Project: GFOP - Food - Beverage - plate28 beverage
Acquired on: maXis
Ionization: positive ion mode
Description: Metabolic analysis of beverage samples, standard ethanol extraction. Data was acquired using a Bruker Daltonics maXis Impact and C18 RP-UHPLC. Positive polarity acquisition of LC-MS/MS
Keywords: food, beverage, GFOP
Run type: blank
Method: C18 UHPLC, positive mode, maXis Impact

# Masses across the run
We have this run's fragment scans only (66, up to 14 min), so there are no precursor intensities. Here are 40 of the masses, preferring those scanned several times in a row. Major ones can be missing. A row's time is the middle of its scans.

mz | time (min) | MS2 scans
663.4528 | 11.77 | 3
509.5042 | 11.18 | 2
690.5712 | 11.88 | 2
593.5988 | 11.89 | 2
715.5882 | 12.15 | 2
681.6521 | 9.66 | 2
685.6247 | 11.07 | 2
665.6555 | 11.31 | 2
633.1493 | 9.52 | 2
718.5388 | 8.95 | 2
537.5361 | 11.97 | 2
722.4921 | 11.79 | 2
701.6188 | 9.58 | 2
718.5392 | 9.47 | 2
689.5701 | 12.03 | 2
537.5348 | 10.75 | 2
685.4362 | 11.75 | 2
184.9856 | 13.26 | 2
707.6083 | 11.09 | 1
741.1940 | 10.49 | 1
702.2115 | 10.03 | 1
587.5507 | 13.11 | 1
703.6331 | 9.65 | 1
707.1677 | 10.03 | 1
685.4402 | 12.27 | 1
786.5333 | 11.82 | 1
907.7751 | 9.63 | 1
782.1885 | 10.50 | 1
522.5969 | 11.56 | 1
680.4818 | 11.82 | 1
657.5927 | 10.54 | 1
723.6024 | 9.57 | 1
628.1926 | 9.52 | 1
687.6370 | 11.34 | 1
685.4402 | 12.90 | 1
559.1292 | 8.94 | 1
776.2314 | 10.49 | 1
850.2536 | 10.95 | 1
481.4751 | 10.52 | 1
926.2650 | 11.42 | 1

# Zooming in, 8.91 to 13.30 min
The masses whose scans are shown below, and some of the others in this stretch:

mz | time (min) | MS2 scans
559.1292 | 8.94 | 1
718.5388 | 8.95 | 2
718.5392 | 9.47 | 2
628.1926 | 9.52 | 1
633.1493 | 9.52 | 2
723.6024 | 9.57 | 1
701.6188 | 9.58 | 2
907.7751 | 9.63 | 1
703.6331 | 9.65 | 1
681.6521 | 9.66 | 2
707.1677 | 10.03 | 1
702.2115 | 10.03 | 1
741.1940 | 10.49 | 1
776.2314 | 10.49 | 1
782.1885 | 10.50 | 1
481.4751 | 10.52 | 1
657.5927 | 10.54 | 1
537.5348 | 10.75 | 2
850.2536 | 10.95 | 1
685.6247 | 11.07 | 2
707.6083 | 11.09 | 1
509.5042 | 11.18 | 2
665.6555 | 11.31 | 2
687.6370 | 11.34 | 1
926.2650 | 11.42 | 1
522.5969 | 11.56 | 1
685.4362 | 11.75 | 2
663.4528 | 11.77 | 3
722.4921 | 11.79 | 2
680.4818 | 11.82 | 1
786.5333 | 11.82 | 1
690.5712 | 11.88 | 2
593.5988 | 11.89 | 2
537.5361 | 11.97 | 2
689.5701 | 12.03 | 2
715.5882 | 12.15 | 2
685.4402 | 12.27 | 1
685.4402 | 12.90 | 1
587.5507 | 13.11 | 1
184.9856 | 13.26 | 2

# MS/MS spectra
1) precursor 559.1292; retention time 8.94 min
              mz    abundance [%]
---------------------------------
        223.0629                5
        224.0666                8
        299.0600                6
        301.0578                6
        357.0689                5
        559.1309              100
Reads as siloxane background ion.

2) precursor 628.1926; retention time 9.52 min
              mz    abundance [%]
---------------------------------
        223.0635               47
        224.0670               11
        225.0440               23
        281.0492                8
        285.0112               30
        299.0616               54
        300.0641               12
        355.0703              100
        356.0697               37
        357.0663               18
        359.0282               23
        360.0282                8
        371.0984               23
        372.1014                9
Reads as siloxane background ion.

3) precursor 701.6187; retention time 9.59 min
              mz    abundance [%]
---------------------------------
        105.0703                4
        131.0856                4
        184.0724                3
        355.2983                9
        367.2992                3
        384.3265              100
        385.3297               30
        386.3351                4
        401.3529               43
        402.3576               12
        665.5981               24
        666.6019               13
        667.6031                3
Ion formula probably C44H81N2O4+.
Annotated peaks: 665.5981 C44H77N2O2+; 401.3529 C26H45N2O+; 384.3265 C26H42NO+; 131.0856 C10H11+
Ranked candidates for C44H80N2O4 [M+H]+: CCCCCCC(O)CCCCCCCCCCC(=O)NCc1cccc(CNC(=O)CCCCCCCCCCC(O)CCCCCC)c1 (28%); CCCCCCC(O)CCCCCCCCCCC(=O)NCc1ccc(CNC(=O)CCCCCCCCCCC(O)CCCCCC)cc1 (17%); CCCCCCCC(O)CCCCCCCCCC(=O)NCc1cccc(CNC(=O)CCCCCCCCCC(O)CCCCCCC)c1 (3%); none of these (52%)

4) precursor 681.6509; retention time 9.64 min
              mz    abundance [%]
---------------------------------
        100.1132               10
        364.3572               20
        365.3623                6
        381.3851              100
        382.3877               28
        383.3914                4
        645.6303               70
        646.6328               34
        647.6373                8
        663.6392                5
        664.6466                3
[M+H]+ of C42H84N2O4; a weak lead is CCCCCCC(O)CCCCCCCCCCC(=O)NCCCCCCNC(=O)CCCCCCCCCCC(O)CCCCCC or something close to it.
Annotated peaks: 663.6392 C42H83N2O3+; 645.6303 C42H81N2O2+; 381.3851 C24H49N2O+; 364.3572 C24H46NO+; 100.1132 C6H14N+

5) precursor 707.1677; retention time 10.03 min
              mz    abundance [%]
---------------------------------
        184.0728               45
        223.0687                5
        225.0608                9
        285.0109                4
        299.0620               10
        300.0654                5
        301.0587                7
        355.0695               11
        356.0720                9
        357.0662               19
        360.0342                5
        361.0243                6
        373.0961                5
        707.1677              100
Reads as siloxane background ion. A better scan would help confirm this.

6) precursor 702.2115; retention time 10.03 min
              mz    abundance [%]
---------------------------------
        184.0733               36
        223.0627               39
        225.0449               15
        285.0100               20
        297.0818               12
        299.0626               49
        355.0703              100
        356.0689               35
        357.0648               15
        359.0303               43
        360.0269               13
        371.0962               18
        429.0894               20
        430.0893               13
Reads as siloxane background ion.

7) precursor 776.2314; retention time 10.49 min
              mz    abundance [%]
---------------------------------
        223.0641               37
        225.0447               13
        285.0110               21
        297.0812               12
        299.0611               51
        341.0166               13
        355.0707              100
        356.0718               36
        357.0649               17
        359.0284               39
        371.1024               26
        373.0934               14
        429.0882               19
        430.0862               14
Reads as siloxane background ion.

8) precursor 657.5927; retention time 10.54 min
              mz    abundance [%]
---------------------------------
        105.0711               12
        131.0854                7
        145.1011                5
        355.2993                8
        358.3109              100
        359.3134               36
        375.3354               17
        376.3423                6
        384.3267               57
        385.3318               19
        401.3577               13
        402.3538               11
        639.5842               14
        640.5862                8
Ion formula probably C42H77N2O3+.
Annotated peaks: 639.5842 C42H75N2O2+; 384.3267 C26H42NO+; 375.3354 C24H43N2O+; 358.3109 C24H40NO+; 355.2993 C25H39O+; 145.1011 C11H13+; 131.0854 C10H11+; 105.0711 C8H9+

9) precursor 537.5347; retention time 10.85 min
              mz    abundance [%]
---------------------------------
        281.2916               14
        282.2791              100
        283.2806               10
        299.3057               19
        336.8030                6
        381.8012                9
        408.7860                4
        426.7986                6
Formula candidates: C34H69N2O2+ 0.21.

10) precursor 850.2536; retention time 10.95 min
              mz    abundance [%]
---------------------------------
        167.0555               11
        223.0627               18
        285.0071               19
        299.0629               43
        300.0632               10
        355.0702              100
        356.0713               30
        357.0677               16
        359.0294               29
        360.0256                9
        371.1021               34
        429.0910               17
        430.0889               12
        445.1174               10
Reads as siloxane background ion.

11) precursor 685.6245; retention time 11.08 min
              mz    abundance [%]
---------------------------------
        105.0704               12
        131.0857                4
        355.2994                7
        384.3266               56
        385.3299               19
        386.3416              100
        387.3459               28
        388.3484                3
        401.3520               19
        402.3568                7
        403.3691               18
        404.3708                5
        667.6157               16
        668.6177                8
Ion formula probably C44H81N2O3+.
Annotated peaks: 667.6157 C44H79N2O2+; 403.3691 C26H47N2O+; 401.3520 C26H45N2O+; 386.3416 C26H44NO+; 384.3266 C26H42NO+; 355.2994 C25H39O+; 131.0857 C10H11+; 105.0704 C8H9+
Ranked candidates for C44H80N2O3 [M+H]+: CCCCCCCCCCCCCCCCCC(=O)NCc1cccc(CNC(=O)CCCCCCCCCCC(O)CCCCCC)c1 (26%); none of these (74%)

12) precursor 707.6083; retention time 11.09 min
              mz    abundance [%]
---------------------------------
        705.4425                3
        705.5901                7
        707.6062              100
Ion formula probably C44H84ClN2S+. A better scan would help confirm this.

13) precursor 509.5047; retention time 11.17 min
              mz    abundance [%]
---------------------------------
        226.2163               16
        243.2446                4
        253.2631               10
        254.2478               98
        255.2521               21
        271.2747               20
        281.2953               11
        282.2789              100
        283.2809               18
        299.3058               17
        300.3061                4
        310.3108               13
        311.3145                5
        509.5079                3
[M+H]+ of C32H64N2O2; a weak lead is N-[2-(tetradecanoylamino)ethyl]hexadecanamide, CCCCCCCCCCCCCCCC(=O)NCCNC(=O)CCCCCCCCCCCCC or something close to it.
Annotated peaks: 509.5079 precursor; 310.3108 C20H40NO+; 299.3058 C18H39N2O+; 282.2789 C18H36NO+; 281.2953 C18H37N2+; 271.2747 C16H35N2O+; 254.2478 C16H32NO+; 253.2631 C16H33N2+; 226.2163 C14H28NO+

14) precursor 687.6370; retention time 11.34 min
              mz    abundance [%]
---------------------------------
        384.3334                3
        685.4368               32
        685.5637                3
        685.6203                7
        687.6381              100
The ion is C42H84N2NaO3+. This ion alone may not settle the call.

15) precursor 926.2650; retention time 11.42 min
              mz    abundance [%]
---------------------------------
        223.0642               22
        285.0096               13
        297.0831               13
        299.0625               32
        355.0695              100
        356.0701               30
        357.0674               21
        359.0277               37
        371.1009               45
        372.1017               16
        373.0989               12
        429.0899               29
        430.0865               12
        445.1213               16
Reads as siloxane background ion.

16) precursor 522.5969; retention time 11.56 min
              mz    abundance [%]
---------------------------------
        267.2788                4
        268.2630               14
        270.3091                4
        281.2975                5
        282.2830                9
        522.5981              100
Ion formula probably C36H76N+.

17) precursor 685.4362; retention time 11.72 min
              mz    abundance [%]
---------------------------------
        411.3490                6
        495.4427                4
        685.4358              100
The ion is C42H63NaO4P+. This ion alone may not settle the call.

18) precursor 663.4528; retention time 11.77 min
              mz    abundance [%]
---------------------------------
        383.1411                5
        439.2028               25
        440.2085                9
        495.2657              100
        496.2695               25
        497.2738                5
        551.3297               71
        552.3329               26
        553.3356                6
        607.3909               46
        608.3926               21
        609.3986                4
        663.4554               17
Level 2: Tris(2,4-di-tert-butylphenyl)phosphate | C42H63O4P | [M+H]+ | CC(C)(C)c1ccc(OP(=O)(Oc2ccc(C(C)(C)C)cc2C(C)(C)C)Oc2ccc(C(C)(C)C)cc2C(C)(C)C)c(C(C)(C)C)c1.
Annotated peaks: 663.4554 precursor; 607.3909 C38H56O4P+; 551.3297 C34H48O4P+; 495.2657 C30H40O4P+; 439.2028 C26H32O4P+; 383.1411 C22H24O4P+

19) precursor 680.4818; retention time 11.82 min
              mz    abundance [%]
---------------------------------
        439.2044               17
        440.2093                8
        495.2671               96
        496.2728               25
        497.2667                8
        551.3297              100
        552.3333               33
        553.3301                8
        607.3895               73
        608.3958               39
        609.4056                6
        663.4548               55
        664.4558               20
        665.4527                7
Appears at about the same time as scan 18, and together they fit one molecule, C42H63O4P, as [M+H]+ there and [M+NH4]+ here. [M+NH4]+ of C42H63O4P, probably Tris(2,4-di-tert-butylphenyl)phosphate, CC(C)(C)c1ccc(OP(=O)(Oc2ccc(C(C)(C)C)cc2C(C)(C)C)Oc2ccc(C(C)(C)C)cc2C(C)(C)C)c(C(C)(C)C)c1.
Annotated peaks: 663.4548 C42H64O4P+; 609.4056 C38H58O4P+; 608.3958 C38H57O4P+•; 607.3895 C38H56O4P+; 551.3297 C34H48O4P+; 495.2671 C30H40O4P+; 439.2044 C26H32O4P+
Ranked candidates for C42H63O4P [M+NH4]+: Tris(2,4-di-tert-butylphenyl)phosphate, CC(C)(C)c1ccc(OP(=O)(Oc2ccc(C(C)(C)C)cc2C(C)(C)C)Oc2ccc(C(C)(C)C)cc2C(C)(C)C)c(C(C)(C)C)c1 (80%); none of these (20%)

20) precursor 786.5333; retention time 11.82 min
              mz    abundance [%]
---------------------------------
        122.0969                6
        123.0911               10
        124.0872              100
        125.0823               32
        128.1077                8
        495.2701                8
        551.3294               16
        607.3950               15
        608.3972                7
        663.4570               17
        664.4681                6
Small ions: 128.1077 C7H14NO+, 122.0969 C8H12N+.

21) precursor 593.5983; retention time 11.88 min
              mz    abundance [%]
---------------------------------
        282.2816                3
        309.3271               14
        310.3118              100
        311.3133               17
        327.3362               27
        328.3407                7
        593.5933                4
Likely CCCCCCCCCCCCCCCCCC(=O)NCCNC(=O)CCCCCCCCCCCCCCCCC or a close isomer (C38H76N2O2, [M+H]+). Likely class: Fatty Acyls.
Annotated peaks: 593.5933 precursor; 327.3362 C20H43N2O+; 310.3118 C20H40NO+; 309.3271 C20H41N2+

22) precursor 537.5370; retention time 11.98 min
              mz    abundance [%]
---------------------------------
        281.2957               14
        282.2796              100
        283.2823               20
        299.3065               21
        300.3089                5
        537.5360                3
[M+H]+ of C34H68N2O2; a weak lead is N-[2-(hexadecanoylamino)ethyl]hexadecanamide, CCCCCCCCCCCCCCCC(=O)NCCNC(=O)CCCCCCCCCCCCCCC or something close to it.
Annotated peaks: 537.5360 precursor; 299.3065 C18H39N2O+; 282.2796 C18H36NO+; 281.2957 C18H37N2+

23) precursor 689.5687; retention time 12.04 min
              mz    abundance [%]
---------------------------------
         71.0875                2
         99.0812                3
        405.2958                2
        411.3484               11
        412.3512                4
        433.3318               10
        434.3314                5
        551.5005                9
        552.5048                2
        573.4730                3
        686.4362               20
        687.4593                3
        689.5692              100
The ion is C41H78NaO6+. A better scan would help confirm this.

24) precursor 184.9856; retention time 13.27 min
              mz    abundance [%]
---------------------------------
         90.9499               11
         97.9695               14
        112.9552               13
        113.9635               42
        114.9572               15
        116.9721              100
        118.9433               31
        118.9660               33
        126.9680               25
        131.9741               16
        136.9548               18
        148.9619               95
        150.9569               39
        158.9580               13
Reads as inorganic or metal-containing ion.

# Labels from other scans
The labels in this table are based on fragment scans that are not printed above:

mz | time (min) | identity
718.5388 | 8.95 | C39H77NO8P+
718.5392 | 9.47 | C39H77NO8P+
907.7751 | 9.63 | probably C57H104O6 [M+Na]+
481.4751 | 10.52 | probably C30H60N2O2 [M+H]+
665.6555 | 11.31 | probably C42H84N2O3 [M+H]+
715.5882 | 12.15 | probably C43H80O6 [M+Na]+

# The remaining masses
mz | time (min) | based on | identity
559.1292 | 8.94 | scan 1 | probably a siloxane background ion
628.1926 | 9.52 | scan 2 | probably a siloxane background ion
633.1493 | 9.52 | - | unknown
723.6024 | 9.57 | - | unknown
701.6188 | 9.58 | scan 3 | tentatively C44H81N2O4+
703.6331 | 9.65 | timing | probably [M+Na]+ of the molecule that gives 681.6521 (C42H84N2O4), usually a lab contaminant
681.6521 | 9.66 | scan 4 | tentatively CCCCCCC(O)CCCCCCCCCCC(=O)NCCCCCCNC(=O)CCCCCCCCCCC(O)CCCCCC or an isomer, C42H84N2O4 [M+H]+, usually a lab contaminant
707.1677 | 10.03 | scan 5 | probably a siloxane background ion
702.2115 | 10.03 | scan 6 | probably a siloxane background ion
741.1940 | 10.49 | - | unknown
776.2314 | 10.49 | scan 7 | probably a siloxane background ion
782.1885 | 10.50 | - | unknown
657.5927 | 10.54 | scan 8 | tentatively C42H77N2O3+
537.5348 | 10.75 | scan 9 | unknown
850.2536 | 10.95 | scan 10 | probably a siloxane background ion
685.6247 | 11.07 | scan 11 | tentatively C44H81N2O3+
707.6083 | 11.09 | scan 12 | tentatively C44H84ClN2S+
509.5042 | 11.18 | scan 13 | tentatively N-[2-(tetradecanoylamino)ethyl]hexadecanamide or an isomer, C32H64N2O2 [M+H]+, usually a lab contaminant
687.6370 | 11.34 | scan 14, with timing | probably [M+Na]+ of the molecule that gives 665.6555 (C42H84N2O3)
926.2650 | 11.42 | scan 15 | probably a siloxane background ion
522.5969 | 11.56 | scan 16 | tentatively C36H76N+
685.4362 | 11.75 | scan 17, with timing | probably [M+Na]+ of the molecule that gives 663.4528 (putatively Tris(2,4-di-tert-butylphenyl)phosphate), usually a lab contaminant
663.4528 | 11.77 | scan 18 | putatively Tris(2,4-di-tert-butylphenyl)phosphate, C42H63O4P [M+H]+, usually a lab contaminant
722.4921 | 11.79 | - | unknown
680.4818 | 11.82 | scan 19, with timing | probably [M+NH4]+ of the molecule that gives 663.4528 (putatively Tris(2,4-di-tert-butylphenyl)phosphate), usually a lab contaminant
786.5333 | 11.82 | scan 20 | unknown
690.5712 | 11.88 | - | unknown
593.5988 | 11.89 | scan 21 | likely CCCCCCCCCCCCCCCCCC(=O)NCCNC(=O)CCCCCCCCCCCCCCCCC or an isomer, C38H76N2O2 [M+H]+, usually a lab contaminant
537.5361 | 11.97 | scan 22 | tentatively N-[2-(hexadecanoylamino)ethyl]hexadecanamide or an isomer, C34H68N2O2 [M+H]+, usually a lab contaminant
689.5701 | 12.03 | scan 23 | probably C41H78NaO6+
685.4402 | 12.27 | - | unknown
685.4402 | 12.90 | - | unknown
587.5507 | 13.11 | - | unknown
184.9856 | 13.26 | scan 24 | probably an inorganic or metal-containing ion

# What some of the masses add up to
- At 9.66 min, 2 masses probably come from one molecule, tentatively CCCCCCC(O)CCCCCCCCCCC(=O)NCCCCCCNC(=O)CCCCCCCCCCC(O)CCCCCC or an isomer (C42H84N2O4), usually a lab contaminant: 681.6521 [M+H]+ and 703.6331 [M+Na]+.
- At 11.31 min, 2 masses probably come from one molecule, C42H84N2O3: 665.6555 [M+H]+ and 687.6370 [M+Na]+.
- At 11.77 min, 3 masses probably come from one molecule, putatively Tris(2,4-di-tert-butylphenyl)phosphate (C42H63O4P), usually a lab contaminant: 663.4528 [M+H]+, 685.4362 [M+Na]+ and 680.4818 [M+NH4]+.